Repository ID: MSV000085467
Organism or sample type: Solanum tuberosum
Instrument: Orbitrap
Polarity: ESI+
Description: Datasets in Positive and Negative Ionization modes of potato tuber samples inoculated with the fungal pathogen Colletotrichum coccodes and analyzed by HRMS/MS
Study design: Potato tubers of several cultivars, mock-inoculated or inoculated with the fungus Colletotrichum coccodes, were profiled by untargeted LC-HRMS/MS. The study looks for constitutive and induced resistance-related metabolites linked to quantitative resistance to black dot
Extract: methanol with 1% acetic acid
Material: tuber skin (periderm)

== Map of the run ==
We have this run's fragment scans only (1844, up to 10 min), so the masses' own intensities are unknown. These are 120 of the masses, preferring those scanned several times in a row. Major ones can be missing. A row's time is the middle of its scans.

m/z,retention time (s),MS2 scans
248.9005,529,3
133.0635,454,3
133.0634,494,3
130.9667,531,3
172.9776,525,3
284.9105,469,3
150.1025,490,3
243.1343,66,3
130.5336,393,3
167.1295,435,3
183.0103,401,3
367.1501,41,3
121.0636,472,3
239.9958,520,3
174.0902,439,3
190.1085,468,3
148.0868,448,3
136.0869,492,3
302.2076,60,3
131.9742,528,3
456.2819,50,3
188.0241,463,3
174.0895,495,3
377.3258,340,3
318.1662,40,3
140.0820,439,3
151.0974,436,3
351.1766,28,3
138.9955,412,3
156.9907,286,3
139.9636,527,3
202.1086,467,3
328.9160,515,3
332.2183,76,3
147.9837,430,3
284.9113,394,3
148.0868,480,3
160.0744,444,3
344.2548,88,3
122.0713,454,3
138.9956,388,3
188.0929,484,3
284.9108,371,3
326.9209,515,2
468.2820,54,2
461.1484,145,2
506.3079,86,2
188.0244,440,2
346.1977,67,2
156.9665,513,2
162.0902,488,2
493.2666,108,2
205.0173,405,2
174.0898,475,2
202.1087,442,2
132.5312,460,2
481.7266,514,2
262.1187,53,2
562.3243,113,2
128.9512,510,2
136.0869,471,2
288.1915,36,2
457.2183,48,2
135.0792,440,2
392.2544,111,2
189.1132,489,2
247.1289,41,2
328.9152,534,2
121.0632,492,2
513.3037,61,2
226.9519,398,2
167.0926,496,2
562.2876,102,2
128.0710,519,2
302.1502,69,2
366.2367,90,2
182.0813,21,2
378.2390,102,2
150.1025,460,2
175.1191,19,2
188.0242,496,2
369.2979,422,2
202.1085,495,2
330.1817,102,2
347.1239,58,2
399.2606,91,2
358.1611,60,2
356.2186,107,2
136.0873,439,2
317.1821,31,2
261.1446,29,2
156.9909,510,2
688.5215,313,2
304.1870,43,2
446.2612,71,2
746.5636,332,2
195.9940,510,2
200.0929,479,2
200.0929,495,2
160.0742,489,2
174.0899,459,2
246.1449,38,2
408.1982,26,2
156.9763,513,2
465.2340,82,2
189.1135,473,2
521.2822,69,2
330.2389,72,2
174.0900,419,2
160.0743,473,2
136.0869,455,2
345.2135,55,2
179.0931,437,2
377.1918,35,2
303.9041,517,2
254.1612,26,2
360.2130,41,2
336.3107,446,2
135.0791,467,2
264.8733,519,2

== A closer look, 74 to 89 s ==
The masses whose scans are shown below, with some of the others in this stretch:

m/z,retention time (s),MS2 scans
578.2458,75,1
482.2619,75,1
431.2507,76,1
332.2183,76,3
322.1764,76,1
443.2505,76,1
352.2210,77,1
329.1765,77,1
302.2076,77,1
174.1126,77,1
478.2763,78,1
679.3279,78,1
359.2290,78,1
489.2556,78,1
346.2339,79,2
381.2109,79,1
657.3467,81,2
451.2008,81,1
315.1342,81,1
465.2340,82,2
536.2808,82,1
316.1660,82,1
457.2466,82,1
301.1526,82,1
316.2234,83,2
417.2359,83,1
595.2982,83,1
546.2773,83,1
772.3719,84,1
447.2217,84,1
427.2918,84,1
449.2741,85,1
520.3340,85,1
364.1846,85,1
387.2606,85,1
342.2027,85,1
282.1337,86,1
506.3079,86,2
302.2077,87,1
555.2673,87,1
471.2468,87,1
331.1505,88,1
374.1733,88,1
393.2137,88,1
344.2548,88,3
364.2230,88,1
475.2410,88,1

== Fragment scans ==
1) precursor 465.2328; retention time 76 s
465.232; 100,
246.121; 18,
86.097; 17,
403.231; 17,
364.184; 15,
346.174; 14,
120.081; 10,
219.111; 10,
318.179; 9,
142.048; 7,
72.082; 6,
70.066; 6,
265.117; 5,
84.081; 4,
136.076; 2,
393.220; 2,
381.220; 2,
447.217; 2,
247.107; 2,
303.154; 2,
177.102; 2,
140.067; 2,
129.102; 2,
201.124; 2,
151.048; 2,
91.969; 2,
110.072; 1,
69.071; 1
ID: Small ions: 136.076 C8H10NO+, 129.102 C6H13N2O+, 120.081 C8H10N+, 110.072 C5H8N3+, 86.097 C5H12N+, 84.081 C5H10N+, 72.082 C4H10N+, 69.071 C5H9+.

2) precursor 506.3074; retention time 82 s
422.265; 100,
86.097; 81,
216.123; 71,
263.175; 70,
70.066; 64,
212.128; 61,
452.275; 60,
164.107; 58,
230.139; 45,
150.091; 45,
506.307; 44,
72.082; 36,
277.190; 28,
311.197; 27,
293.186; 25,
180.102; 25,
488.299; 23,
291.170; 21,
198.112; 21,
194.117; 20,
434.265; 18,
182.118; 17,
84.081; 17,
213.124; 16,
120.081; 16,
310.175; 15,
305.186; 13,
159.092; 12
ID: Best ion formula, uncertain: C23H44N3O9+.
Annotated peaks: 506.307 C23H44N3O9+ precursor | 488.299 C23H42N3O8+ loss of H2O | 452.275 C23H38N3O6+ loss of 3 H2O | 434.265 C23H36N3O5+ | 422.265 C22H36N3O5+ | 311.197 C16H27N2O4+ | 263.175 C15H23N2O2+ | 230.139 C11H20NO4+ | 216.123 C10H18NO4+ | 213.124 C10H17N2O3+ | 212.128 C11H18NO3+ | 198.112 C10H16NO3+ | 194.117 C11H16NO2+ | 182.118 C10H16NO2+ | 180.102 C10H14NO2+ | 164.107 C10H14NO+ | 159.092 C10H11N2+ | 150.091 C9H12NO+ | 120.081 C8H10N+ | 86.097 C5H12N+ | 84.081 C5H10N+ | 72.082 C4H10N+ | 70.066 C4H8N+

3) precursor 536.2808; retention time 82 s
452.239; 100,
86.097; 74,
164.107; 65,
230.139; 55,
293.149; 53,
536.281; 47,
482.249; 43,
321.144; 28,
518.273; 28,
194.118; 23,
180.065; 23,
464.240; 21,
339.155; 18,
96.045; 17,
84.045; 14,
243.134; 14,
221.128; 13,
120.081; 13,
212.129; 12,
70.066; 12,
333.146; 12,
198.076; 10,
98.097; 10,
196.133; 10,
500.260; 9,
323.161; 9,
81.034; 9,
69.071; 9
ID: Precursor loses 3 H2O to 482.249. Small ions: 164.107 C10H14NO+, 120.081 C8H10N+, 98.097 C6H12N+, 96.045 C5H6NO+, 86.097 C5H12N+, 84.045 C4H6NO+, 81.034 C5H5O+, 70.066 C4H8N+.

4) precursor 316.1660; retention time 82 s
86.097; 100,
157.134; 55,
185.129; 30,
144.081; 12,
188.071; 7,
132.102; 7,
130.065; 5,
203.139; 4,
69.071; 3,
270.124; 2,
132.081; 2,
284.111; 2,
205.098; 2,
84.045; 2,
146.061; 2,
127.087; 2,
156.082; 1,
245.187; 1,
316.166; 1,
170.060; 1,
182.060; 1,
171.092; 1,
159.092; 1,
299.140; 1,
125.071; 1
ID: Level 4: C17H21N3O3 | [M+H]+.
Annotated peaks: 316.166 C17H22N3O3+ precursor | 188.071 C11H10NO2+ | 185.129 C9H17N2O2+ | 157.134 C8H17N2O+ | 144.081 C10H10N+ | 132.102 C6H14NO2+ | 130.065 C9H8N+ | 86.097 C5H12N+

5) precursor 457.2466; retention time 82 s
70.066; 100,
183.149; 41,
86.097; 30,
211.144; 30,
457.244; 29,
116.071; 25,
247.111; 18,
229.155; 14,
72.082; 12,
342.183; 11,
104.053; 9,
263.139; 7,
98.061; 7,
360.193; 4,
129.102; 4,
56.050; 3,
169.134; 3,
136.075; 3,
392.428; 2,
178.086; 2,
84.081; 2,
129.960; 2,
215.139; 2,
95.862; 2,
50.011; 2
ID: Small ions: 116.071 C5H10NO2+, 98.061 C5H8NO+, 86.097 C5H12N+.

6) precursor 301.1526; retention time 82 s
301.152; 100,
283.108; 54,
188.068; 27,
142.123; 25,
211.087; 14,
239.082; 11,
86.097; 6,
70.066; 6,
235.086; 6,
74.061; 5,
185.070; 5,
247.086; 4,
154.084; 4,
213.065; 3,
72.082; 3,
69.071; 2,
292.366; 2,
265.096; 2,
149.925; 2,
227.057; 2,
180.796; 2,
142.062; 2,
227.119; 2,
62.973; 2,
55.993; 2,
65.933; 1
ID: Ion formula C15H22N2NaO3+; adduct and structure open. Another ion of the same compound would help confirm this.

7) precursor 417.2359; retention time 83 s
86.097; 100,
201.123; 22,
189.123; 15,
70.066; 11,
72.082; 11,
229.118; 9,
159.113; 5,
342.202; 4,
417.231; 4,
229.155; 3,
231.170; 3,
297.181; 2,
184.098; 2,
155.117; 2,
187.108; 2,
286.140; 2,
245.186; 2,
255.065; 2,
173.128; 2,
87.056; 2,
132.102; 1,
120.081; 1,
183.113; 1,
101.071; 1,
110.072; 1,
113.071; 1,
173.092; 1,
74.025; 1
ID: C18H33N4O7+; most likely C18H32N4O7 as [M+H]+. No structure assigned.
Annotated peaks: 417.231 C18H33N4O7+ precursor | 229.118 C10H17N2O4+ | 201.123 C9H17N2O3+ | 189.123 C8H17N2O3+ | 159.113 C7H15N2O2+ | 86.097 C5H12N+ | 72.082 C4H10N+ | 70.066 C4H8N+

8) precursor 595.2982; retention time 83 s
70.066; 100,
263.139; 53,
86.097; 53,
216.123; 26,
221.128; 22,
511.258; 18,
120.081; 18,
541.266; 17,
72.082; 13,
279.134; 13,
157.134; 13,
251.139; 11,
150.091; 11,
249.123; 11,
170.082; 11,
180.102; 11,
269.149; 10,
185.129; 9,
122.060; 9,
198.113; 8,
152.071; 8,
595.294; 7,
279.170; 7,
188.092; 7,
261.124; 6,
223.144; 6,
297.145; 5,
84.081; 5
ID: Precursor loses 3 H2O to 541.266. Small ions: 170.082 C8H12NO3+, 157.134 C8H17N2O+, 152.071 C8H10NO2+, 150.091 C9H12NO+, 122.060 C7H8NO+, 120.081 C8H10N+, 86.097 C5H12N+, 84.081 C5H10N+.

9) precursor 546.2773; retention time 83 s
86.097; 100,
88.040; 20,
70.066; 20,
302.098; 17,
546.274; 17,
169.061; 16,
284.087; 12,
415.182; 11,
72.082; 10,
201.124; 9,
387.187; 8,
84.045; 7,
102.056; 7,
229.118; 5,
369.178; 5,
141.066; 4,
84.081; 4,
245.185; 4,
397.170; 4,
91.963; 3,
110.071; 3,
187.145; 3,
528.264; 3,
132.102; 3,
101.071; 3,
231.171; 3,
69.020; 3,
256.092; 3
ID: C23H40N5O10+; most likely C23H39N5O10 as [M+H]+. No structure assigned.
Annotated peaks: 546.274 C23H40N5O10+ precursor | 415.182 C17H27N4O8+ | 387.187 C16H27N4O7+ | 369.178 C16H25N4O6+ | 302.098 C11H16N3O7+ | 201.124 C9H17N2O3+ | 169.061 C7H9N2O3+ | 141.066 C6H9N2O2+ | 102.056 C4H8NO2+ | 88.040 C3H6NO2+ | 86.097 C5H12N+ | 84.081 C5H10N+ | 84.045 C4H6NO+ | 72.082 C4H10N+ | 70.066 C4H8N+

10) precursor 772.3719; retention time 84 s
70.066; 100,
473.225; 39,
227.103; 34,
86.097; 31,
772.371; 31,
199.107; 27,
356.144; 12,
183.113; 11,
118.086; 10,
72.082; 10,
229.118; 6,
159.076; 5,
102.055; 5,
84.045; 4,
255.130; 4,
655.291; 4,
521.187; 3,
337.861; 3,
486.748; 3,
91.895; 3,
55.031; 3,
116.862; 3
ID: Small ions: 118.086 C5H12NO2+, 86.097 C5H12N+, 72.082 C4H10N+.

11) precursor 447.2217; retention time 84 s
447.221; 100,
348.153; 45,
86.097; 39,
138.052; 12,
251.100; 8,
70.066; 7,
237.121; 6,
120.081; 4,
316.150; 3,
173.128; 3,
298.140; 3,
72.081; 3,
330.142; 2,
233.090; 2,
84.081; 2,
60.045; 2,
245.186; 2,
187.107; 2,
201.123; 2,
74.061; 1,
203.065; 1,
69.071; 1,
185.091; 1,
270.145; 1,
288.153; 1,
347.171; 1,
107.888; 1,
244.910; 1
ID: Small ions: 120.081 C8H10N+, 86.097 C5H12N+, 72.081 C4H10N+, 70.066 C4H8N+.

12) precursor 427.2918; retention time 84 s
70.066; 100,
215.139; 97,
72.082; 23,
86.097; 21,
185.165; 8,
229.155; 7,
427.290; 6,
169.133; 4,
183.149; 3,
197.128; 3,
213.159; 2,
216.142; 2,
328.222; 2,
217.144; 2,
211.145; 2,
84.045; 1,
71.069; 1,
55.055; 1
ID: C21H39N4O5+; most likely C21H38N4O5 as [M+H]+. No structure assigned. Class: Polypeptides.
Ranked candidates for C21H38N4O5 [M+H]+: CC(C)CC(NC(=O)C(N)C(C)C)C(=O)N1CCCC1C(=O)NC(C(=O)O)C(C)C 15% | CCC(C)C(NC(=O)C(N)C(C)C)C(=O)N1CCCC1C(=O)NC(C(=O)O)C(C)C (in silico) 7% | not listed 78%
Annotated peaks: 427.290 C21H39N4O5+ precursor | 229.155 C11H21N2O3+ | 215.139 C10H19N2O3+ | 185.165 C10H21N2O+ | 169.133 C9H17N2O+ | 86.097 C5H12N+ | 72.082 C4H10N+ | 70.066 C4H8N+

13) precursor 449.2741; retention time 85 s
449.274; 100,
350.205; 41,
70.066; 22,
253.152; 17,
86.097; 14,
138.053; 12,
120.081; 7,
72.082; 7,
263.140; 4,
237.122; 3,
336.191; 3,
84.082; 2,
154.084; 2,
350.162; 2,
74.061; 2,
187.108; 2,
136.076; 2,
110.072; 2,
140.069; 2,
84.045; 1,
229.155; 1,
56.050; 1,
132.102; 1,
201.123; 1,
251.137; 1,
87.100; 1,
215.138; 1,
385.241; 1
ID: Comes out with scan 12, and together they fit one molecule, C21H38N4O5, as [M+H]+ there and [M+Na]+ here. So this ion is probably C21H38N4NaO5+.
Annotated peaks: 449.274 C21H38N4NaO5+ precursor | 350.205 C16H29N3NaO4+ loss of C5H9NO | 336.191 C15H27N3NaO4+ | 263.140 C14H19N2O3+ | 237.122 C10H18N2NaO3+ | 187.108 C8H15N2O3+ | 154.084 C6H13NNaO2+ | 138.053 C5H9NNaO2+ | 136.076 C8H10NO+ | 120.081 C8H10N+ | 110.072 C5H8N3+ | 86.097 C5H12N+ | 84.082 C5H10N+ | 74.061 C3H8NO+ | 72.082 C4H10N+ | 70.066 C4H8N+

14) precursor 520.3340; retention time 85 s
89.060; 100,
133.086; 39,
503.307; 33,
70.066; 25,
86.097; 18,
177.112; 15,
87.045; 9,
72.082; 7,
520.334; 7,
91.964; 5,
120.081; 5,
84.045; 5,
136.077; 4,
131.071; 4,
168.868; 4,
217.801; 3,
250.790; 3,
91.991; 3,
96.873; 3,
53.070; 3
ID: Ion formula C22H50NO12+; adduct and structure open. Class: Organooxygen compounds.
Annotated peaks: 520.334 C22H50NO12+ precursor | 503.307 C22H47O12+ loss of NH3 | 177.112 C8H17O4+ | 133.086 C6H13O3+ | 89.060 C4H9O2+ | 87.045 C4H7O2+

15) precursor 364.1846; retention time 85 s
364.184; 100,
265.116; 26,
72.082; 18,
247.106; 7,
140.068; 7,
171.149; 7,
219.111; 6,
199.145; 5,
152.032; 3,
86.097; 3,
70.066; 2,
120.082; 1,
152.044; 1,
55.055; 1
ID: C16H27N3NaO5+; most likely C16H27N3O5 as [M+Na]+. No structure assigned.
Annotated peaks: 364.184 C16H27N3NaO5+ precursor | 265.116 C11H18N2NaO4+ loss of C5H9NO | 247.106 C11H16N2NaO3+ | 219.111 C10H16N2NaO2+ | 199.145 C10H19N2O2+ | 171.149 C9H19N2O+ | 152.044 C4H7N3NaO2+ | 152.032 C5H7NNaO3+ | 140.068 C5H11NNaO2+ | 120.082 C8H10N+ | 86.097 C5H12N+ | 72.082 C4H10N+ | 70.066 C4H8N+

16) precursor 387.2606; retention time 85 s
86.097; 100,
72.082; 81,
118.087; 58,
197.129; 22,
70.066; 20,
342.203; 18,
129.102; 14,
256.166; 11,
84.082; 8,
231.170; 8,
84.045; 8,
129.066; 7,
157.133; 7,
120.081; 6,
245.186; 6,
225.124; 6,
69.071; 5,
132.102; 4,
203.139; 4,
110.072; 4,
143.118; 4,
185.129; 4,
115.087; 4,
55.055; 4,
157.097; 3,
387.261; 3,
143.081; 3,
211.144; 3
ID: Best ion formula, uncertain: C18H35N4O5+.
Annotated peaks: 387.261 C18H35N4O5+ precursor | 342.203 C16H28N3O5+ loss of C2H7N | 256.166 C12H22N3O3+ | 245.186 C12H25N2O3+ | 231.170 C11H23N2O3+ | 225.124 C11H17N2O3+ | 203.139 C9H19N2O3+ | 197.129 C10H17N2O2+ | 157.133 C8H17N2O+ | 132.102 C6H14NO2+ | 129.102 C6H13N2O+ | 129.066 C5H9N2O2+ | 120.081 C8H10N+ | 118.087 C5H12NO2+ | 86.097 C5H12N+ | 84.082 C5H10N+ | 84.045 C4H6NO+ | 72.082 C4H10N+ | 70.066 C4H8N+ | 69.071 C5H9+

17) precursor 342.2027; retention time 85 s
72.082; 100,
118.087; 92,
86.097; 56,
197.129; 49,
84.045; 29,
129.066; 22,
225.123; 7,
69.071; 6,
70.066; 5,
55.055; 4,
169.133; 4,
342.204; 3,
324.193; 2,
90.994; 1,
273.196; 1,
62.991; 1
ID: Comes out with scan 15, and together they fit one molecule, C16H27N3O5, as [M+Na]+ there and [M+H]+ here. The ion is then C16H28N3O5+.
Ranked candidates: Glu-Ile-Val, CCC(C)C(NC(=O)C(N)CCC(=O)O)C(=O)NC(C(=O)O)C(C)C as [M+H-H2O]+ 11% | CCC(C)C(NC(=O)C1CCC(=O)N1)C(=O)NC(C(=O)O)C(C)C as [M+H]+ (in silico) 9% | not listed 80%
Annotated peaks: 342.204 C16H28N3O5+ precursor | 225.123 C11H17N2O3+ | 197.129 C10H17N2O2+ | 129.066 C5H9N2O2+ | 118.087 C5H12NO2+ | 86.097 C5H12N+ | 84.045 C4H6NO+ | 72.082 C4H10N+ | 70.066 C4H8N+ | 69.071 C5H9+

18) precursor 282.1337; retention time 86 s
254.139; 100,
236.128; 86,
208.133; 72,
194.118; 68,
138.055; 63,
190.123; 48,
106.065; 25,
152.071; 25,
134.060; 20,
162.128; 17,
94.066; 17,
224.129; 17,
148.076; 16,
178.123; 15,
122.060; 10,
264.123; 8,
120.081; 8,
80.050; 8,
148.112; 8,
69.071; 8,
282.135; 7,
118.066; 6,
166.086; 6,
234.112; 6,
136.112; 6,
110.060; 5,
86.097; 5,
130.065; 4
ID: C14H20NO5+; most likely C14H19NO5 as [M+H]+. No structure assigned.
Annotated peaks: 282.135 C14H20NO5+ precursor | 264.123 C14H18NO4+ loss of H2O | 254.139 C13H20NO4+ loss of CO | 236.128 C13H18NO3+ loss of CH2O2 | 234.112 C13H16NO3+ loss of CH4O2 | 224.129 C12H18NO3+ loss of C2H2O2 | 208.133 C12H18NO2+ loss of C2H2O3 | 194.118 C11H16NO2+ loss of C3H4O3 | 190.123 C12H16NO+ loss of C2H4O4 | 178.123 C11H16NO+ | 166.086 C9H12NO2+ | 162.128 C11H16N+ | 152.071 C8H10NO2+ | 148.112 C10H14N+ | 148.076 C9H10NO+ | 138.055 C7H8NO2+ | 136.112 C9H14N+ | 134.060 C8H8NO+ | 130.065 C9H8N+ | 122.060 C7H8NO+ | 120.081 C8H10N+ | 118.066 C8H8N+ | 110.060 C6H8NO+ | 106.065 C7H8N+ | 94.066 C6H8N+ | 86.097 C5H12N+ | 80.050 C5H6N+ | 69.071 C5H9+

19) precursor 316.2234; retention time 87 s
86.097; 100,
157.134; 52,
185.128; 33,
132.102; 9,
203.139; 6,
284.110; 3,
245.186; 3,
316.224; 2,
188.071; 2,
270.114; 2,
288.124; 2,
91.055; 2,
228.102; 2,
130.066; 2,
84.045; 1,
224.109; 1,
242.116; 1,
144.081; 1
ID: C15H30N3O4+; most likely C15H29N3O4 as [M+H]+. No structure assigned.
Ranked candidates for C15H29N3O4 [M+H]+: Ala-Ile-Ile, CCC(C)C(NC(=O)C(NC(=O)C(C)N)C(C)CC)C(=O)O 8% | Ala-Ile-Leu, CCC(C)C(NC(=O)C(C)N)C(=O)NC(CC(C)C)C(=O)O 6% | Ala-Leu-Ile, CCC(C)C(NC(=O)C(CC(C)C)NC(=O)C(C)N)C(=O)O 5% | Ala-Leu-Leu, CC(C)CC(NC(=O)C(CC(C)C)NC(=O)C(C)N)C(=O)O 3% | not listed 78%
Annotated peaks: 316.224 C15H30N3O4+ precursor | 203.139 C9H19N2O3+ | 185.128 C9H17N2O2+ | 157.134 C8H17N2O+ | 132.102 C6H14NO2+ | 86.097 C5H12N+

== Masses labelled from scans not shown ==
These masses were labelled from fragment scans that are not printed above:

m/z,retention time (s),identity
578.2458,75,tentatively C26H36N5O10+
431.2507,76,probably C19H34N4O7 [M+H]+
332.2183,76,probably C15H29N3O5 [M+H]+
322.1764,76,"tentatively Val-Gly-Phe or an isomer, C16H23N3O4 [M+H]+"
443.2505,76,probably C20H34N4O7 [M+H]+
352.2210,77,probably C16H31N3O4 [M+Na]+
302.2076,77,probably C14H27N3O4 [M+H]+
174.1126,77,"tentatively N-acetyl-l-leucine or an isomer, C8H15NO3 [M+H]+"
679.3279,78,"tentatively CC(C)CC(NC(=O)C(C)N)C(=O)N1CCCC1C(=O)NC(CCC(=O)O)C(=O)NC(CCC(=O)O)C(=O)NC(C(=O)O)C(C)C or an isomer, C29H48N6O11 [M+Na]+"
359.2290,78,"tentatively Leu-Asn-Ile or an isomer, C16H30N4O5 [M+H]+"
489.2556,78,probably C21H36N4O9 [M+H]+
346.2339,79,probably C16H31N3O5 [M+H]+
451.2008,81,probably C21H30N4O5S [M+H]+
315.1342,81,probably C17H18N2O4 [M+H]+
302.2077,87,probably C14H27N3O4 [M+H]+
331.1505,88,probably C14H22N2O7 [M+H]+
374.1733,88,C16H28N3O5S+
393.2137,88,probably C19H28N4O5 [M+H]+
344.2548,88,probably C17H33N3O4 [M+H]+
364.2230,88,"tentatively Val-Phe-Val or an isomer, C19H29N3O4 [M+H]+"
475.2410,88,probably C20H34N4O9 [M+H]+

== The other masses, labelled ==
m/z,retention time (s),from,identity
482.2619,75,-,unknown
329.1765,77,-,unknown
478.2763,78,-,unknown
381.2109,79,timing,probably [M+Na]+ of the molecule that gives 359.2290 (tentatively Leu-Asn-Ile or an isomer)
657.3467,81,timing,probably [M+H]+ of the molecule that gives 679.3279 (C29H48N6O11)
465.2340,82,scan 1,unknown
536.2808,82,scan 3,unknown
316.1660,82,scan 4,probably C17H21N3O3 [M+H]+
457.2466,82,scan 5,unknown
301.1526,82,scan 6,probably C15H22N2NaO3+
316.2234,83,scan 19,probably C15H29N3O4 [M+H]+
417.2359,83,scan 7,probably C18H32N4O7 [M+H]+
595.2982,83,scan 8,unknown
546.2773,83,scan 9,probably C23H39N5O10 [M+H]+
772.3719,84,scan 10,unknown
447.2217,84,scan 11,unknown
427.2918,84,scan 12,probably C21H38N4O5 [M+H]+
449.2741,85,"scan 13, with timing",probably [M+Na]+ of the molecule that gives 427.2918 (C21H38N4O5)
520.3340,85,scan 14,C22H50NO12+
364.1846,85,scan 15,probably C16H27N3O5 [M+Na]+
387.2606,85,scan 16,tentatively C18H35N4O5+
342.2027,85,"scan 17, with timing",probably [M+H]+ of the molecule that gives 364.1846 (C16H27N3O5)
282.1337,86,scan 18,probably C14H19NO5 [M+H]+
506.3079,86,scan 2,tentatively C23H44N3O9+
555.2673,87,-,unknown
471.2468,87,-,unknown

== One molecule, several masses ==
- At 78 s, 2 masses probably come from one molecule, tentatively CC(C)CC(NC(=O)C(C)N)C(=O)N1CCCC1C(=O)NC(CCC(=O)O)C(=O)NC(CCC(=O)O)C(=O)NC(C(=O)O)C(C)C or an isomer (C29H48N6O11): 679.3279 [M+Na]+ and 657.3467 [M+H]+.
- At 78 s, 2 masses probably come from one molecule, tentatively Leu-Asn-Ile or an isomer (C16H30N4O5): 359.2290 [M+H]+ and 381.2109 [M+Na]+.
- At 84 s, 2 masses probably come from one molecule, C21H38N4O5: 427.2918 [M+H]+ and 449.2741 [M+Na]+.
- At 85 s, 2 masses probably come from one molecule, C16H27N3O5: 364.1846 [M+Na]+ and 342.2027 [M+H]+.